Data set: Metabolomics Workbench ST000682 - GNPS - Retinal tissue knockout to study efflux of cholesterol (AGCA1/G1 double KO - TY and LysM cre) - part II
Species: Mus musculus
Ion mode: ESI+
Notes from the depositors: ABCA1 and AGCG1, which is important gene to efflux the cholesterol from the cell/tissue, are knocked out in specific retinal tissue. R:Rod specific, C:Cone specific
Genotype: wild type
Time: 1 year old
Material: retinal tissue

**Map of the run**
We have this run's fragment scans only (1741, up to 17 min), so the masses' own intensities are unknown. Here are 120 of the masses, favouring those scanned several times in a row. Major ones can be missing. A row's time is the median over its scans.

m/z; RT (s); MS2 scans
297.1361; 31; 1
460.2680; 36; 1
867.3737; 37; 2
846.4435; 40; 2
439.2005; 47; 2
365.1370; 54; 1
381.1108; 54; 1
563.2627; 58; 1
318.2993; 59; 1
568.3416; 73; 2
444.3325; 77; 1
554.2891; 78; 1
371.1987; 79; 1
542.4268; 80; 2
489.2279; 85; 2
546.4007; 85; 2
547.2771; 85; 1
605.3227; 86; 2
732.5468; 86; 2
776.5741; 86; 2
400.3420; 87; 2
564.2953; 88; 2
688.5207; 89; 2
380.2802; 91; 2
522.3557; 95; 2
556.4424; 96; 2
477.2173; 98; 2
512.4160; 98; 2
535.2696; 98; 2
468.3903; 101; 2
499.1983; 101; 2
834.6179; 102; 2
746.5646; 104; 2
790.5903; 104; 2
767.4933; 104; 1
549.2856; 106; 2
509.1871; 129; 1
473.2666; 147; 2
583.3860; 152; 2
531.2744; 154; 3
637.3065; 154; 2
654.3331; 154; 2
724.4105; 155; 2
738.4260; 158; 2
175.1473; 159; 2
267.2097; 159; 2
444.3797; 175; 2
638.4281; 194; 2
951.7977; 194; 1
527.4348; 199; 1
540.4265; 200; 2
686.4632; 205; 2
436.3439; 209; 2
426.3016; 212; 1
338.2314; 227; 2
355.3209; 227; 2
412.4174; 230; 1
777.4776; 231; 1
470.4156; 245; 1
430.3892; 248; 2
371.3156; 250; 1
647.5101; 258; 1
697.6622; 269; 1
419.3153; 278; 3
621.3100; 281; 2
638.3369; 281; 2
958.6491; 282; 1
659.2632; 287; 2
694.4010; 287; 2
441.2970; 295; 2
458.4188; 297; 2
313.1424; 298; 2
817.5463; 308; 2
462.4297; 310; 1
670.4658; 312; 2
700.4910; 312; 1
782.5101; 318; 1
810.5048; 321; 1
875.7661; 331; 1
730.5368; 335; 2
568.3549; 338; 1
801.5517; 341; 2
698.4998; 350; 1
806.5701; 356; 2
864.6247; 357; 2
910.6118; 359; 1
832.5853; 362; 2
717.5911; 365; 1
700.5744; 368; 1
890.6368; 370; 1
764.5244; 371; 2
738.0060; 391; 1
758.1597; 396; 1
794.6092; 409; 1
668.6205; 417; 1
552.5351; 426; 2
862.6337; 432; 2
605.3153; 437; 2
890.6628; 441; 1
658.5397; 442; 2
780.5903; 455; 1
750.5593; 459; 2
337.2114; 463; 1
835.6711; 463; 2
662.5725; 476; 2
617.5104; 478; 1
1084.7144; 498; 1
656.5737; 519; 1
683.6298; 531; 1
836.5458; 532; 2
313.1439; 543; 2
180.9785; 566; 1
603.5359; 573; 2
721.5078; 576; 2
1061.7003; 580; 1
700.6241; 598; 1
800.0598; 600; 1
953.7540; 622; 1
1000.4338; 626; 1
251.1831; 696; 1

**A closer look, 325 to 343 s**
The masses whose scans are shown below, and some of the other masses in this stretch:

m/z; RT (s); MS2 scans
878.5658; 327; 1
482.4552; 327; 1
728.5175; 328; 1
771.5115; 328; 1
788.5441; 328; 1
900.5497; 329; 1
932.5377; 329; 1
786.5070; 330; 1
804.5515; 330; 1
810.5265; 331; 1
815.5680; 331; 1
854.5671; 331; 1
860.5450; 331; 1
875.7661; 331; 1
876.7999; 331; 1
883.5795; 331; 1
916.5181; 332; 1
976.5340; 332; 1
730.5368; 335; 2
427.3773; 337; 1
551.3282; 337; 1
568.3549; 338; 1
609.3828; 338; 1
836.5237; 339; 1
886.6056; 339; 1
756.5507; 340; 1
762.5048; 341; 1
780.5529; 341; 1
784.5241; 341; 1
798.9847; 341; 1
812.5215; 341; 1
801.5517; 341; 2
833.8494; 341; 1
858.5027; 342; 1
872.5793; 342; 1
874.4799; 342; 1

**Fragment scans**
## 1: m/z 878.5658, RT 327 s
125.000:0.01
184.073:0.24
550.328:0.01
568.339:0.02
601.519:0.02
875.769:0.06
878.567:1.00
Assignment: [M+H]+ of PC 44:12, C52H80NO8P (rule-based lipid annotation).
Peaks: 878.567: C52H81NO8P+ (precursor) | 601.519: C39H69O4+ | 550.328: C30H49NO6P+ | 184.073: C5H15NO4P+ | 125.000: C2H6O4P+

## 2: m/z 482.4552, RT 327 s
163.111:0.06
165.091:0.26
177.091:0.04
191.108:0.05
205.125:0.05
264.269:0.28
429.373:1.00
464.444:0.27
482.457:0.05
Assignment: The ion is C30H60NO3+. Some main peaks are unassigned, so the spectrum may be mixed.

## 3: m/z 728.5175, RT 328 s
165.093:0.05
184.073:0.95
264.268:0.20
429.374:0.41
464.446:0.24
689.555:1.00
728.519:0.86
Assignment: Best ion formula, uncertain: C40H75NO8P+. This scan alone may not settle the call. (p = 0.64).
Peaks: 728.519: C40H75NO8P+ (precursor) | 464.446: C30H58NO2+ | 429.374: C29H49O2+ | 264.268: C18H34N+ | 184.073: C5H15NO4P+

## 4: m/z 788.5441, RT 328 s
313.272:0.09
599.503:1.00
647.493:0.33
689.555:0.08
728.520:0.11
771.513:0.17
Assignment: Fragments are those of a phosphatidylglycerol (or its isomer BMP). Mass fits PG 36:4, C42H75O10P, as [M+NH4]+.
Peaks: 771.513: C42H76O10P+ | 728.520: C40H75NO8P+ | 647.493: C39H67O7+ | 599.503: C39H67O4+ | 313.272: C19H37O3+

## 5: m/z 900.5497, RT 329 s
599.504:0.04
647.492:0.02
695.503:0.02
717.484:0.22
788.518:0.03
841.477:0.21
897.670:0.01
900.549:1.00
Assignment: Appears at about the same time as scan 1, and together they fit one molecule, C52H80NO8P, as [M+H]+ there and [M+Na]+ here. Probably PC 44:12, C52H80NO8P, as [M+Na]+. (p = 0.74).
Peaks: 900.549: C52H80NNaO8P+ (precursor) | 841.477: C49H71NaO8P+

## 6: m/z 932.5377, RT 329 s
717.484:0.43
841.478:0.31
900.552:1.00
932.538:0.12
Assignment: Best ion formula, uncertain: C52H80NNaO10P+. Another ion of the same compound would help confirm this.

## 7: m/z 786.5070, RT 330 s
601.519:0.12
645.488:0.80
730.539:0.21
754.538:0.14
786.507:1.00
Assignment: phosphatidylethanolamine; PE 40:9; C45H72NO8P; [M+H]+. Only the total of carbons and double bonds is known.
Peaks: 786.507: C45H73NO8P+ (precursor) | 601.519: C39H69O4+

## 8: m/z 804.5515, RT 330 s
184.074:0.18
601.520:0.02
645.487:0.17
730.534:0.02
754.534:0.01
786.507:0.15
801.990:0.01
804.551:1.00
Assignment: Fragments are those of a phosphatidylcholine. Mass fits PC 38:7, C46H78NO8P, as [M+H]+.
Peaks: 804.551: C46H79NO8P+ (precursor) | 754.534: C42H77NO8P+ | 601.520: C39H69O4+ | 184.074: C5H15NO4P+

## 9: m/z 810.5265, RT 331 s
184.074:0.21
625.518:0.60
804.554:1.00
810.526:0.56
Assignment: The ion is C42H78NNaO10P+. Another ion of the same compound would help confirm this.

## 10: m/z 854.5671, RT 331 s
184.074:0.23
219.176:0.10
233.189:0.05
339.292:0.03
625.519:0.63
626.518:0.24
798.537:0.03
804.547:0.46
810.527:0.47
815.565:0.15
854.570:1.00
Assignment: Best ion formula, uncertain: C50H81NO8P+. This scan alone may not settle the call. (p = 0.77).
Peaks: 854.570: C50H81NO8P+ (precursor) | 815.565: C48H80O8P+ | 339.292: C21H39O3+ | 233.189: C16H25O+ | 219.176: C15H23O+ | 184.074: C5H15NO4P+

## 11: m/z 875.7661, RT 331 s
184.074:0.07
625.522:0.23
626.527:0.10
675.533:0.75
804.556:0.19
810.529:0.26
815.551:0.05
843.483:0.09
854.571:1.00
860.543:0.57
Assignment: Best ion formula, uncertain: C50H103N2O9+. This scan alone may not settle the call. Some main peaks are unassigned, so the spectrum may be mixed.

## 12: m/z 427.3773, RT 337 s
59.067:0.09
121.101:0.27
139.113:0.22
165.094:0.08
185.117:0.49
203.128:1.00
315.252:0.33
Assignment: The ion is C26H51O4+. (p = 0.97).
Peaks: 315.252: C18H35O4+ | 203.128: C10H19O4+ | 185.117: C10H17O3+ | 139.113: C9H15O+ | 121.101: C9H13+

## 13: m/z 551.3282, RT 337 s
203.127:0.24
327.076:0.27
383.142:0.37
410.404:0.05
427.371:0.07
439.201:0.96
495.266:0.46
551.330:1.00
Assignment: [M+H]+ of C34H47O4P; best candidate, uncertain: bis(2,4-ditert-butylphenyl) phenyl phosphate, CC(C)(C)c1ccc(OP(=O)(Oc2ccccc2)Oc2ccc(C(C)(C)C)cc2C(C)(C)C)c(C(C)(C)C)c1. (p = 0.54).
Structure candidates for C34H47O4P [M+H]+, most likely first: bis(2,4-ditert-butylphenyl) phenyl phosphate, CC(C)(C)c1ccc(OP(=O)(Oc2ccccc2)Oc2ccc(C(C)(C)C)cc2C(C)(C)C)c(C(C)(C)C)c1 0.54 | none of these 0.46
Peaks: 551.330: C34H48O4P+ (precursor) | 495.266: C30H40O4P+ | 439.201: C26H32O4P+ | 383.142: C22H24O4P+ | 327.076: C18H16O4P+

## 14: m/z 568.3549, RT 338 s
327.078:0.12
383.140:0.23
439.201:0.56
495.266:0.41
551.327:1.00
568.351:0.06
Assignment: Appears at about the same time as scan 13, and together they fit one molecule, C34H47O4P, as [M+H]+ there and [M+NH4]+ here. So this ion is probably C34H51NO4P+.
Structure candidates for C34H47O4P [M+NH4]+, most likely first: bis(2,4-ditert-butylphenyl) phenyl phosphate, CC(C)(C)c1ccc(OP(=O)(Oc2ccccc2)Oc2ccc(C(C)(C)C)cc2C(C)(C)C)c(C(C)(C)C)c1 0.22 | CC(C)(C)c1ccc(OP(=O)(Oc2ccc(C(C)(C)C)cc2)Oc2ccc(C(C)(C)C)cc2C(C)(C)C)cc1 (in silico) 0.12 | none of these 0.66
Peaks: 568.351: C34H51NO4P+ (precursor) | 551.327: C34H48O4P+ | 495.266: C30H40O4P+ | 439.201: C26H32O4P+ | 383.140: C22H24O4P+ | 327.078: C18H16O4P+

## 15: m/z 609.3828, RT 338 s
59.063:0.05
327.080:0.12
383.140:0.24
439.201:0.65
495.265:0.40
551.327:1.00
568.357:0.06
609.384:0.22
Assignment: Best ion formula, uncertain: C36H54N2O4P+. Another ion of the same compound would help confirm this. (p = 0.84).
Peaks: 609.384: C36H54N2O4P+ (precursor) | 568.357: C34H51NO4P+ | 551.327: C34H48O4P+ | 495.265: C30H40O4P+ | 439.201: C26H32O4P+ | 383.140: C22H24O4P+

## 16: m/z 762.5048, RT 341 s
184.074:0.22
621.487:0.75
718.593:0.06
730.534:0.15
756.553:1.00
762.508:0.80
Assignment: Best ion formula, uncertain: C43H73NO8P+.

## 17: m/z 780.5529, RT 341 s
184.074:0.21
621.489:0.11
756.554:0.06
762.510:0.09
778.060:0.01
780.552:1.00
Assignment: Lipid: PC 36:5 (C44H78NO8P, [M+H]+).
Peaks: 780.552: C44H79NO8P+ (precursor) | 184.074: C5H15NO4P+

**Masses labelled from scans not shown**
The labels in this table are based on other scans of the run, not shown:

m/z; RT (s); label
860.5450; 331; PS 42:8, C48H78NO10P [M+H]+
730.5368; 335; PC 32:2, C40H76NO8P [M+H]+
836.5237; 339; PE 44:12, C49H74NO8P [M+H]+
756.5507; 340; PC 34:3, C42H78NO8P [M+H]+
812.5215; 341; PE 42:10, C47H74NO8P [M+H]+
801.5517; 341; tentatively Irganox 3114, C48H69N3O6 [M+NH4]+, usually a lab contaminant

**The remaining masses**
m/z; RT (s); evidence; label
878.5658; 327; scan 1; PC 44:12, C52H80NO8P [M+H]+
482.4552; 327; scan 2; probably C30H60NO3+ (the spectrum may be mixed)
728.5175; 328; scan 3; tentatively C40H75NO8P+
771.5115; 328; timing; probably [M+H]+ of the molecule that gives 788.5441 (PG 36:4 or its isomer BMP)
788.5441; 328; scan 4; PG 36:4 or its isomer BMP, C42H75O10P [M+NH4]+
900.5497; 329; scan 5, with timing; probably [M+Na]+ of the molecule that gives 878.5658 (PC 44:12)
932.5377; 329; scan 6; tentatively C52H80NNaO10P+
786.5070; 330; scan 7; PE 40:9, C45H72NO8P [M+H]+
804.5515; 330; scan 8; PC 38:7, C46H78NO8P [M+H]+
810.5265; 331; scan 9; probably C42H78NNaO10P+
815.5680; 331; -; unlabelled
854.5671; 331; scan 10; tentatively C50H81NO8P+
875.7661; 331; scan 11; tentatively C50H103N2O9+ (the spectrum may be mixed)
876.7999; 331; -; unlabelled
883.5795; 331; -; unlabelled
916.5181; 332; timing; probably [M+K]+ of the molecule that gives 878.5658 (PC 44:12)
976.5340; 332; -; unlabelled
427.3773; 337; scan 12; C26H51O4+
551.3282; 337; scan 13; tentatively bis(2,4-ditert-butylphenyl) phenyl phosphate, C34H47O4P [M+H]+, usually a lab contaminant
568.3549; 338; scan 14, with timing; probably [M+NH4]+ of the molecule that gives 551.3282 (tentatively bis(2,4-ditert-butylphenyl) phenyl phosphate), usually a lab contaminant
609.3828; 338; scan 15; tentatively C36H54N2O4P+
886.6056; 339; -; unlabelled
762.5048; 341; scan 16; tentatively C43H73NO8P+
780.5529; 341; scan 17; PC 36:5, C44H78NO8P [M+H]+
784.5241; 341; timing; probably [M+H]+ of the molecule that gives 801.5517 (tentatively Irganox 3114), usually a lab contaminant
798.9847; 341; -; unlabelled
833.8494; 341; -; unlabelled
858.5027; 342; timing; probably [M+Na]+ of the molecule that gives 836.5237 (PE 44:12)
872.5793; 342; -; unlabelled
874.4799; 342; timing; probably [M+K]+ of the molecule that gives 836.5237 (PE 44:12)

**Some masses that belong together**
- At 327 s, 3 masses probably come from one molecule, PC 44:12 (C52H80NO8P): 878.5658 [M+H]+, 900.5497 [M+Na]+ and 916.5181 [M+K]+.
- At 328 s, 2 masses probably come from one molecule, PG 36:4 or its isomer BMP (C42H75O10P): 788.5441 [M+NH4]+ and 771.5115 [M+H]+.
- At 337 s, 2 masses probably come from one molecule, tentatively bis(2,4-ditert-butylphenyl) phenyl phosphate (C34H47O4P), usually a lab contaminant: 551.3282 [M+H]+ and 568.3549 [M+NH4]+.
- At 339 s, 3 masses probably come from one molecule, PE 44:12 (C49H74NO8P): 836.5237 [M+H]+, 858.5027 [M+Na]+ and 874.4799 [M+K]+.
- At 341 s, 2 masses probably come from one molecule, tentatively Irganox 3114 (C48H69N3O6), usually a lab contaminant: 801.5517 [M+NH4]+ and 784.5241 [M+H]+.